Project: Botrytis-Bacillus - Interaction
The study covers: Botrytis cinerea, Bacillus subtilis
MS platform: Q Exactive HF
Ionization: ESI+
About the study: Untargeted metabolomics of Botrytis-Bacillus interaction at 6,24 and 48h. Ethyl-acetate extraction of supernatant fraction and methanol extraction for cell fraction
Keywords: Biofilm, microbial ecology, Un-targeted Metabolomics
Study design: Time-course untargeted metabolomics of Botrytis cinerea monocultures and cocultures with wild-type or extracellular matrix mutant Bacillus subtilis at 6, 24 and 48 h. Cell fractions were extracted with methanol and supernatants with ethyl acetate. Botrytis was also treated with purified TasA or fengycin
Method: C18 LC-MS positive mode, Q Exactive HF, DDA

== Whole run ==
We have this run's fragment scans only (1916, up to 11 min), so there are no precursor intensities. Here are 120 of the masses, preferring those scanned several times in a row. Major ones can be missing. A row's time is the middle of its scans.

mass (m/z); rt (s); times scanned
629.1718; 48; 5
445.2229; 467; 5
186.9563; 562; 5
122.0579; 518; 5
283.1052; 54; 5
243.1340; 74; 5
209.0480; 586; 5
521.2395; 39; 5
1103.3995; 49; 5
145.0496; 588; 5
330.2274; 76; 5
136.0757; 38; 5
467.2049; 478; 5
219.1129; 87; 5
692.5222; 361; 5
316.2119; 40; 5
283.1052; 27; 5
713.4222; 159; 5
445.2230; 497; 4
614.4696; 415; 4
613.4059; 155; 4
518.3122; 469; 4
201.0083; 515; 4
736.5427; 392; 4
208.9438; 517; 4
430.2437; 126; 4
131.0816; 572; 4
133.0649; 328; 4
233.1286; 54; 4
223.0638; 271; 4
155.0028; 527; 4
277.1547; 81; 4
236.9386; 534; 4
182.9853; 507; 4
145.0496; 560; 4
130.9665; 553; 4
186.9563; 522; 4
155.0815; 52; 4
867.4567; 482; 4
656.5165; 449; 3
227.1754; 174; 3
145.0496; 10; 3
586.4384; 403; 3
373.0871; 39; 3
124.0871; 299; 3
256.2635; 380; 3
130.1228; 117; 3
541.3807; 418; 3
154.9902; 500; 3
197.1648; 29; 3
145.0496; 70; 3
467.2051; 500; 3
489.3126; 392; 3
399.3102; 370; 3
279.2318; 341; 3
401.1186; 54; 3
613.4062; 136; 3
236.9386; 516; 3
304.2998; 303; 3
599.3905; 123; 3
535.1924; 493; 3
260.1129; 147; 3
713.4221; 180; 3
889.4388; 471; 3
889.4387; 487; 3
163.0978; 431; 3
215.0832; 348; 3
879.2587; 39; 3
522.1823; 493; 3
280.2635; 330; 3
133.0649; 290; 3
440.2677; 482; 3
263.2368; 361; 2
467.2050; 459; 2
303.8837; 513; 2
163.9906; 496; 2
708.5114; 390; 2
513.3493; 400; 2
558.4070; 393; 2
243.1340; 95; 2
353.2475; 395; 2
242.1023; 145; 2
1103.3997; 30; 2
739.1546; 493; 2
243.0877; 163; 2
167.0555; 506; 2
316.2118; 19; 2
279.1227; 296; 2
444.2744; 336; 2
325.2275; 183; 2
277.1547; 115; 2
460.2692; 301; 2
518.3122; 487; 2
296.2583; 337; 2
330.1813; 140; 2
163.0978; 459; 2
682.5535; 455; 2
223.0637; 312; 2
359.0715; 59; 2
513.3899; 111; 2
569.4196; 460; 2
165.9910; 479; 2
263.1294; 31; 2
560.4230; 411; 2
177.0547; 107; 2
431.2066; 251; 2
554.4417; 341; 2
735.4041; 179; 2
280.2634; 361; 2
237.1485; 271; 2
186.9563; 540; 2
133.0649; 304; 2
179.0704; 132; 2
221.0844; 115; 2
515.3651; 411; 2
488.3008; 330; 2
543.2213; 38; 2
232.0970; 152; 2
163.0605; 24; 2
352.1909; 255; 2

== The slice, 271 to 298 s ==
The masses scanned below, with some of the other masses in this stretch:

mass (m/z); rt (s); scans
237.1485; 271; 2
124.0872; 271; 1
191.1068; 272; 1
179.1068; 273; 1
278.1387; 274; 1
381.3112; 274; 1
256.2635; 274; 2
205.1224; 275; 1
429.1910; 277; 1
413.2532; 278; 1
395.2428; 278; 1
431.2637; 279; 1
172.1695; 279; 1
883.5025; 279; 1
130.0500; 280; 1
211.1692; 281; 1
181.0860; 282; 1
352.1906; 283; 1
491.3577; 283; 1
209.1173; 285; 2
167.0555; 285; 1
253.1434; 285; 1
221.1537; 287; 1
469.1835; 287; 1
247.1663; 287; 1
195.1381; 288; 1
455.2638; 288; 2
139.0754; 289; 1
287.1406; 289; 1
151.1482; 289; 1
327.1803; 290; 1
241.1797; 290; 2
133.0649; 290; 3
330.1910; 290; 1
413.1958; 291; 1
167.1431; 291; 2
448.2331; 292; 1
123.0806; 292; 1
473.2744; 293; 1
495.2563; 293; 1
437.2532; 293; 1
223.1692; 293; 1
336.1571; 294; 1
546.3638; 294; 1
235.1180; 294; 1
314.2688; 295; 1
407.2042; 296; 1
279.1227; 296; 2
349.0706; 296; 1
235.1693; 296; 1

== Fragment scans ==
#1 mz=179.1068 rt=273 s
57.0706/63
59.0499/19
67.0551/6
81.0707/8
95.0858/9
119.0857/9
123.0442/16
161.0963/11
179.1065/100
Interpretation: Tentatively 4-tert-Butylbenzoic acid, CC(C)(C)c1ccc(C(=O)O)cc1 (C11H14O2, [M+H]+). Confidence 0.60.
Ranked candidates for C11H14O2 [M+H]+: 4-tert-Butylbenzoic acid, CC(C)(C)c1ccc(C(=O)O)cc1: 60% | not listed: 40%
Peak assignments: 179.1065 C11H15O2+ precursor | 161.0963 C11H13O+ | 123.0442 C7H7O2+ | 119.0857 C9H11+ | 95.0858 C7H11+ | 81.0707 C6H9+ | 67.0551 C5H7+ | 59.0499 C3H7O+ | 57.0706 C4H9+

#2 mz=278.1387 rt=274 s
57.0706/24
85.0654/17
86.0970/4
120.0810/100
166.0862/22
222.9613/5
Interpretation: C15H20NO4+; most likely C15H19NO4 as [M+H]+. No structure assigned. Confidence 0.99. Likely class: Carboxylic acids and derivatives.
Ranked candidates for C15H19NO4 [M+H]+: CC(C)CC(=O)C(=O)NC(Cc1ccccc1)C(=O)O (in silico): 15% | CCC(C)C(=O)C(=O)NC(Cc1ccccc1)C(=O)O (in silico): 3% | not listed: 82%
Peak assignments: 166.0862 C9H12NO2+ | 120.0810 C8H10N+ | 86.0970 C5H12N+ | 85.0654 C5H9O+ | 57.0706 C4H9+

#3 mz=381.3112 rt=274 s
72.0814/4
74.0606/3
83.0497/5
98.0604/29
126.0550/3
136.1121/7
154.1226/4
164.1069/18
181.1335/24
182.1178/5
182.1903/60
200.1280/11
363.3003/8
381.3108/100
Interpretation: C22H41N2O3+; most likely C22H40N2O3 as [M+H]+. No structure assigned. Confidence 0.87.
Ranked candidates for C22H40N2O3 [M+H]+: CC1(C)CC2(CC(C)(C)N1O)OC1(CCCCCCCCCCC1)NC2=O: 29% | CC1(C)CC2(CC(C)(CO)N1)OC1(CCCCCCCCCCC1)NC2=O (in silico): 4% | not listed: 67%
Peak assignments: 381.3108 C22H41N2O3+ precursor | 363.3003 C22H39N2O2+ | 200.1280 C10H18NO3+ | 182.1903 C12H24N+ | 182.1178 C10H16NO2+ | 181.1335 C10H17N2O+ | 164.1069 C10H14NO+ | 154.1226 C9H16NO+ | 136.1121 C9H14N+ | 126.0550 C6H8NO2+ | 98.0604 C5H8NO+ | 83.0497 C5H7O+ | 74.0606 C3H8NO+ | 72.0814 C4H10N+

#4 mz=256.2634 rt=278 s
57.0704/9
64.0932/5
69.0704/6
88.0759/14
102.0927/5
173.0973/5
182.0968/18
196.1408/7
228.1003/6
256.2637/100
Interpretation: C16H34NO+; most likely C16H33NO as [M+H]+. No structure assigned.

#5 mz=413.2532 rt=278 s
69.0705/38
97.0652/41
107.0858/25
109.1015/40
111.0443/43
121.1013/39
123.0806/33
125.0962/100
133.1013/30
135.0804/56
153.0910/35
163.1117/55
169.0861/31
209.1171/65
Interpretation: C22H37O7+; most likely C22H36O7 as [M+H]+. No structure assigned. Confidence 0.84.
Peak assignments: 209.1171 C12H17O3+ | 169.0861 C9H13O3+ | 163.1117 C11H15O+ | 153.0910 C9H13O2+ | 135.0804 C9H11O+ | 133.1013 C10H13+ | 125.0962 C8H13O+ | 123.0806 C8H11O+ | 121.1013 C9H13+ | 111.0443 C6H7O2+ | 109.1015 C8H13+ | 107.0858 C8H11+ | 97.0652 C6H9O+ | 69.0705 C5H9+

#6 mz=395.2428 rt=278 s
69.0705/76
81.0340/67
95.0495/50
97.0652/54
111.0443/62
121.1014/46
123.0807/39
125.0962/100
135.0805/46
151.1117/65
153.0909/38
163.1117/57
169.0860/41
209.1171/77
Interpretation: Elutes with scan 5, and the two masses fit one molecule, C22H36O7, as [M+H]+ there and [M+H-H2O]+ here. The ion is then C22H35O6+.
Peak assignments: 209.1171 C12H17O3+ | 169.0860 C9H13O3+ | 163.1117 C11H15O+ | 153.0909 C9H13O2+ | 151.1117 C10H15O+ | 135.0805 C9H11O+ | 125.0962 C8H13O+ | 123.0807 C8H11O+ | 121.1014 C9H13+ | 111.0443 C6H7O2+ | 97.0652 C6H9O+ | 95.0495 C6H7O+ | 81.0340 C5H5O+ | 69.0705 C5H9+

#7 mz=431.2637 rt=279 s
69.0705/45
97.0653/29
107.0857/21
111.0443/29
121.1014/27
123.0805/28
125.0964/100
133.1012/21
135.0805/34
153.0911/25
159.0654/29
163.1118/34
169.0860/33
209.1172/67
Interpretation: C22H39O8+; most likely C22H38O8 as [M+H]+. No structure assigned. Confidence 0.98.
Peak assignments: 209.1172 C12H17O3+ | 169.0860 C9H13O3+ | 163.1118 C11H15O+ | 159.0654 C7H11O4+ | 153.0911 C9H13O2+ | 135.0805 C9H11O+ | 133.1012 C10H13+ | 125.0964 C8H13O+ | 123.0805 C8H11O+ | 121.1014 C9H13+ | 111.0443 C6H7O2+ | 107.0857 C8H11+ | 97.0653 C6H9O+ | 69.0705 C5H9+

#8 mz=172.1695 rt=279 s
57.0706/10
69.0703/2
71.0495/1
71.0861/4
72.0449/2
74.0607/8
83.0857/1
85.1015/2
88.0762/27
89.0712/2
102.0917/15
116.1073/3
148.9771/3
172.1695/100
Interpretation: [M+H]+ of C10H21NO, probably Decanamide, CCCCCCCCCC(N)=O. Confidence 0.73. Likely class: Fatty Acyls.
Ranked candidates for C10H21NO [M+H]+: Decanamide, CCCCCCCCCC(N)=O: 73% | not listed: 27%
Peak assignments: 172.1695 C10H22NO+ precursor | 116.1073 C6H14NO+ (piece *CCCCCC(N)=O) | 102.0917 C5H12NO+ (piece *CCCCC(N)=O) | 88.0762 C4H10NO+ (piece *CCCC(N)=O) | 85.1015 C6H13+ (piece *CCCCCC) | 83.0857 C6H11+ | 74.0607 C3H8NO+ | 72.0449 C3H6NO+ | 71.0861 C5H11+ (piece *CCCCC) | 71.0495 C4H7O+ | 69.0703 C5H9+ | 57.0706 C4H9+ (piece *CCCC)

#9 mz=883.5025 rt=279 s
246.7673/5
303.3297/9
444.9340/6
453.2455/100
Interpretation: Elutes with scan 7, and together they fit one molecule, C22H38O8, as [M+H]+ there and [2M+Na]+ here. That would make the ion C44H76NaO16+.
Peak assignments: 453.2455 C22H38NaO8+

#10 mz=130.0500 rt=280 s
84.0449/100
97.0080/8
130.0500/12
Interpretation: C5H8NO3+; most likely C5H7NO3 as [M+H]+. No structure assigned. Confidence 0.77.
Ranked candidates for C5H7NO3 [M+H]+: Pyroglutamic acid, O=C1CCC(C(=O)O)N1: 27% | not listed: 73%
Peak assignments: 130.0500 C5H8NO3+ precursor | 84.0449 C4H6NO+

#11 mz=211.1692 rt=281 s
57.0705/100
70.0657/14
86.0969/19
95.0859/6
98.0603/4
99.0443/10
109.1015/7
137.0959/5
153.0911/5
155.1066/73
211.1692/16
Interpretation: Losses from the precursor: C4H8 to 155.1066. Fragments with one fitting formula: 155.1066 C9H15O2+, 137.0959 C9H13O+, 109.1015 C8H13+, 99.0443 C5H7O2+, 95.0859 C7H11+. No confident formula. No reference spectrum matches.

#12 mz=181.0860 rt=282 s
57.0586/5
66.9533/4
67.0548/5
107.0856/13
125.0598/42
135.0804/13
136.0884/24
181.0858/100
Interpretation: The ion is C10H13O3+. Confidence 1.00.
Peak assignments: 181.0858 C10H13O3+ precursor | 136.0884 C9H12O+• | 135.0804 C9H11O+ | 125.0598 C7H9O2+ | 107.0856 C8H11+ | 67.0548 C5H7+

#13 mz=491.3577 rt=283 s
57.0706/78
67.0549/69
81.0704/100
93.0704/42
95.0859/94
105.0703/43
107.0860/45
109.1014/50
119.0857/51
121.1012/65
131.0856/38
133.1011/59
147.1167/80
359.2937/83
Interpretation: C26H51O8+; most likely C26H50O8 as [M+H]+. No structure assigned. This ion alone may not settle the call. Confidence 0.84.
Peak assignments: 147.1167 C11H15+ | 133.1011 C10H13+ | 131.0856 C10H11+ | 121.1012 C9H13+ | 119.0857 C9H11+ | 109.1014 C8H13+ | 107.0860 C8H11+ | 105.0703 C8H9+ | 95.0859 C7H11+ | 93.0704 C7H9+ | 81.0704 C6H9+ | 67.0549 C5H7+ | 57.0706 C4H9+

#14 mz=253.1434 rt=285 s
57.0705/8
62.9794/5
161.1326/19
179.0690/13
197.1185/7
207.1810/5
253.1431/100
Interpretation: Ion formula probably C14H21O4+. Confidence 0.66.
Peak assignments: 253.1431 C14H21O4+ precursor | 197.1185 C11H17O3+ | 161.1326 C12H17+ | 57.0705 C4H9+

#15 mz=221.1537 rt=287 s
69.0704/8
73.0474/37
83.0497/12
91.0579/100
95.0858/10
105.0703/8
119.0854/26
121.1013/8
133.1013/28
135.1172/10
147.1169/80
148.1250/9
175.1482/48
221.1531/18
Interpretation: C14H21O2+; most likely C14H20O2 as [M+H]+. No structure assigned. Confidence 0.70.
Peak assignments: 221.1531 C14H21O2+ precursor | 175.1482 C13H19+ | 147.1169 C11H15+ | 135.1172 C10H15+ | 133.1013 C10H13+ | 121.1013 C9H13+ | 119.0854 C9H11+ | 105.0703 C8H9+ | 95.0858 C7H11+ | 83.0497 C5H7O+ | 69.0704 C5H9+

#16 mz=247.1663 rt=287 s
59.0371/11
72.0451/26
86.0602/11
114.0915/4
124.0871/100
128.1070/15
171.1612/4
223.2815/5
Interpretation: The ion is C12H19N6+. A better scan would help confirm this. Confidence 0.90.
Peak assignments: 124.0871 C6H10N3+

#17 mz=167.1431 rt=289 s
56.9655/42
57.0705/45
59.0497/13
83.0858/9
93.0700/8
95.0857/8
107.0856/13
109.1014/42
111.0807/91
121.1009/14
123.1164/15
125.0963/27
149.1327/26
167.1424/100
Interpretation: The ion is C11H19O+. Confidence 1.00.
Peak assignments: 167.1424 C11H19O+ precursor | 149.1327 C11H17+ | 125.0963 C8H13O+ | 123.1164 C9H15+ | 121.1009 C9H13+ | 111.0807 C7H11O+ | 109.1014 C8H13+ | 107.0856 C8H11+ | 95.0857 C7H11+ | 93.0700 C7H9+ | 83.0858 C6H11+ | 59.0497 C3H7O+ | 57.0705 C4H9+

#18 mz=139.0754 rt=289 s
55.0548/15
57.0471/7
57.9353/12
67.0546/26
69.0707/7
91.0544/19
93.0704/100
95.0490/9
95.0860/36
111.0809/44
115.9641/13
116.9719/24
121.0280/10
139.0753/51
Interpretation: The ion is C8H11O2+. Confidence 0.99.
Peak assignments: 139.0753 C8H11O2+ precursor | 111.0809 C7H11O+ | 95.0860 C7H11+ | 95.0490 C6H7O+ | 93.0704 C7H9+ | 91.0544 C7H7+ | 69.0707 C5H9+ | 67.0546 C5H7+ | 55.0548 C4H7+

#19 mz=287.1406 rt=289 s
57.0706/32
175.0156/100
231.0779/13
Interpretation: C14H24O4P+; most likely C14H23O4P as [M+H]+. No structure assigned. Confidence 0.99.
Peak assignments: 231.0779 C10H16O4P+ | 175.0156 C6H8O4P+ | 57.0706 C4H9+

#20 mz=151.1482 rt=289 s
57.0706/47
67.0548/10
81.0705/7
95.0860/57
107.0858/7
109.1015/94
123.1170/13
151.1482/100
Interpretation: The ion is C11H19+. Confidence 1.00.
Peak assignments: 151.1482 C11H19+ precursor | 123.1170 C9H15+ | 109.1015 C8H13+ | 107.0858 C8H11+ | 95.0860 C7H11+ | 81.0705 C6H9+ | 67.0548 C5H7+ | 57.0706 C4H9+

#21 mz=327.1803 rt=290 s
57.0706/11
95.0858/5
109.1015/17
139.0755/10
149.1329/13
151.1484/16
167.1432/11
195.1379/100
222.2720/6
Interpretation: C17H27O6+; most likely C17H26O6 as [M+H]+. No structure assigned. Confidence 0.77.
Peak assignments: 195.1379 C12H19O2+ | 167.1432 C11H19O+ | 151.1484 C11H19+ | 149.1329 C11H17+ | 139.0755 C8H11O2+ | 109.1015 C8H13+ | 95.0858 C7H11+ | 57.0706 C4H9+

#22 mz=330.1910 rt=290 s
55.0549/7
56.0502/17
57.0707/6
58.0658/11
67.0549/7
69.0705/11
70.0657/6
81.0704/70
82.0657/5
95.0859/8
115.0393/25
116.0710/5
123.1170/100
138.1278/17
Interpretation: C16H28NO6+; most likely C16H27NO6 as [M+H]+. No structure assigned. Confidence 0.97. Likely class: Fatty Acyls.
Peak assignments: 138.1278 C9H16N+ | 123.1170 C9H15+ | 116.0710 C5H10NO2+ | 115.0393 C5H7O3+ | 95.0859 C7H11+ | 82.0657 C5H8N+ | 81.0704 C6H9+ | 70.0657 C4H8N+ | 69.0705 C5H9+ | 67.0549 C5H7+ | 58.0658 C3H8N+ | 57.0707 C4H9+ | 56.0502 C3H6N+ | 55.0549 C4H7+

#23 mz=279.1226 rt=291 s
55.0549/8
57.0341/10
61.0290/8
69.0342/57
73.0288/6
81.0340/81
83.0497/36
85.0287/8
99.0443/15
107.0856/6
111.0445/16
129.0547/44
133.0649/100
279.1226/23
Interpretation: The ion is C15H19O5+. Confidence 1.00.
Peak assignments: 279.1226 C15H19O5+ precursor | 133.0649 C9H9O+ | 129.0547 C6H9O3+ | 111.0445 C6H7O2+ | 107.0856 C8H11+ | 99.0443 C5H7O2+ | 85.0287 C4H5O2+ | 83.0497 C5H7O+ | 81.0340 C5H5O+ | 73.0288 C3H5O2+ | 69.0342 C4H5O+ | 61.0290 C2H5O2+ | 57.0341 C3H5O+ | 55.0549 C4H7+

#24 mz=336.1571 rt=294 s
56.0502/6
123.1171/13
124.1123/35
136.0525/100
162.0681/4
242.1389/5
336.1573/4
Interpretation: Ion formula probably C15H27ClNO5+. Confidence 0.50.
Ranked candidates for C15H26ClNO5 [M+H]+: CC1(C)CC(OC(=O)CCC(=O)O)CC(C)(C)N1OCCCl (in silico): 15% | not listed: 85%
Peak assignments: 336.1573 C15H27ClNO5+ precursor | 242.1389 C12H20NO4+ | 162.0681 C7H13ClNO+ | 136.0525 C5H11ClNO+ | 124.1123 C8H14N+ | 123.1171 C9H15+ | 56.0502 C3H6N+

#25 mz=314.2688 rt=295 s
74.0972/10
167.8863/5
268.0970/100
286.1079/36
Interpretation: Ion formula probably C18H36NO3+. Much of the strong signal is not assigned to this ion.

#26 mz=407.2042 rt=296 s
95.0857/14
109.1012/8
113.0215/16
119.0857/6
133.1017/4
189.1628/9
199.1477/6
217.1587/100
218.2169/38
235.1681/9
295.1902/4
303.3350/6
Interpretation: Ion formula probably C20H32NaO7+. Confidence 0.55.
Peak assignments: 295.1902 C17H27O4+ | 235.1681 C13H24NaO2+ | 217.1587 C15H21O+ | 199.1477 C15H19+ | 133.1017 C10H13+ | 119.0857 C9H11+ | 113.0215 C3H6NaO3+ | 109.1012 C8H13+ | 95.0857 C7H11+

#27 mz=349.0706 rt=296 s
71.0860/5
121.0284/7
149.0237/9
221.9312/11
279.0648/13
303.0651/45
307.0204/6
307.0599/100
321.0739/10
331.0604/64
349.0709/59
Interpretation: C20H13O6+; most likely C20H12O6 as [M+H]+. No structure assigned. Confidence 0.74.
Ranked candidates for C20H12O6 [M+H]+: Sphaerolone, O=C1C=C2OC3(O)CC(=O)c4c(O)cccc4C3=C2c2cccc(O)c21: 5% | 8-acetyl-1,6,11-trihydroxytetracene-5,12-dione, CC(=O)c1ccc2c(O)c3c(c(O)c2c1)C(=O)c1cccc(O)c1C3=O: 3% | O=C1C2=C3C(=O)c4c(O)cccc4C3(O)CC2C(=O)c2c(O)cccc21: 3% | not listed: 89%
Peak assignments: 349.0709 C20H13O6+ precursor | 331.0604 C20H11O5+ | 307.0599 C18H11O5+ | 303.0651 C19H11O4+ | 149.0237 C8H5O3+ | 121.0284 C7H5O2+

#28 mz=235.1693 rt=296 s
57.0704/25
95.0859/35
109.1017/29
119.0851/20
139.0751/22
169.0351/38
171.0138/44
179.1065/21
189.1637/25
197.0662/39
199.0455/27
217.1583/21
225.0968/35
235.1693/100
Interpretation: The ion is C15H23O2+. Confidence 1.00.
Peak assignments: 235.1693 C15H23O2+ precursor | 217.1583 C15H21O+ | 189.1637 C14H21+ | 179.1065 C11H15O2+ | 139.0751 C8H11O2+ | 119.0851 C9H11+ | 109.1017 C8H13+ | 95.0859 C7H11+ | 57.0704 C4H9+

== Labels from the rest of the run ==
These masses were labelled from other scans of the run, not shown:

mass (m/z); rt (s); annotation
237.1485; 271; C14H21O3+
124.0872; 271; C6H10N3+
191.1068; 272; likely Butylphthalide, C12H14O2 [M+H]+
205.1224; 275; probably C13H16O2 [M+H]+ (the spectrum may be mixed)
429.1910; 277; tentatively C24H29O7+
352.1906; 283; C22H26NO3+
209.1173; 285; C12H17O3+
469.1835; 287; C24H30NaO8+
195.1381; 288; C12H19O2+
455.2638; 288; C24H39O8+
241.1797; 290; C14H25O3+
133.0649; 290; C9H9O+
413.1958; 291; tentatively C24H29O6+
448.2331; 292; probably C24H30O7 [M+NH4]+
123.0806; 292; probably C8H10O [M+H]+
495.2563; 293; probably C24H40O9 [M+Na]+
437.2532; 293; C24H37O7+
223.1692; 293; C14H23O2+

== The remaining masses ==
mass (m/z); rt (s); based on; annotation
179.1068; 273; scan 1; tentatively 4-tert-Butylbenzoic acid, C11H14O2 [M+H]+
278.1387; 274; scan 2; probably C15H19NO4 [M+H]+
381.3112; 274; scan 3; probably C22H40N2O3 [M+H]+
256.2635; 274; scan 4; probably C16H33NO [M+H]+
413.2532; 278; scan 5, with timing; probably [M+H-H2O]+ of the molecule that gives 431.2637 (C22H38O8)
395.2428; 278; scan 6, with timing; probably [M+H-2H2O]+ of the molecule that gives 431.2637 (C22H38O8)
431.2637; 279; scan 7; probably C22H38O8 [M+H]+
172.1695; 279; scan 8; likely Decanamide, C10H21NO [M+H]+
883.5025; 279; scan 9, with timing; probably [2M+Na]+ of the molecule that gives 431.2637 (C22H38O8)
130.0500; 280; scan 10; probably C5H7NO3 [M+H]+
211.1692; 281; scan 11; unlabelled
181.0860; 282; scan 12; C10H13O3+
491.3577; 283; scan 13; probably C26H50O8 [M+H]+
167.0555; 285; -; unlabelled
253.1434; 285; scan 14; tentatively C14H21O4+
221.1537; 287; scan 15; probably C14H20O2 [M+H]+
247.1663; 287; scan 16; probably C12H19N6+
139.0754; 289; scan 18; C8H11O2+
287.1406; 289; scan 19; probably C14H23O4P [M+H]+
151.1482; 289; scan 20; C11H19+
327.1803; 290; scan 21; probably C17H26O6 [M+H]+
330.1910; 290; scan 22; probably C16H27NO6 [M+H]+
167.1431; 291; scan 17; C11H19O+
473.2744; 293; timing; probably [M+H]+ of the molecule that gives 495.2563 (C24H40O9)
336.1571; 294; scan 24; tentatively C15H27ClNO5+
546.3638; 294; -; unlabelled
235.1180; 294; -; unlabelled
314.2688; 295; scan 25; tentatively C18H36NO3+ (the spectrum may be mixed)
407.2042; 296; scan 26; tentatively C20H32NaO7+
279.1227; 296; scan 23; C15H19O5+
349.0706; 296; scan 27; probably C20H12O6 [M+H]+
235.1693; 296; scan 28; C15H23O2+

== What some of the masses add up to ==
- At 279 s, 4 masses probably come from one molecule, C22H38O8: 431.2637 [M+H]+, 413.2532 [M+H-H2O]+, 395.2428 [M+H-2H2O]+ and 883.5025 [2M+Na]+.
- At 293 s, 2 masses probably come from one molecule, C24H40O9: 495.2563 [M+Na]+ and 473.2744 [M+H]+.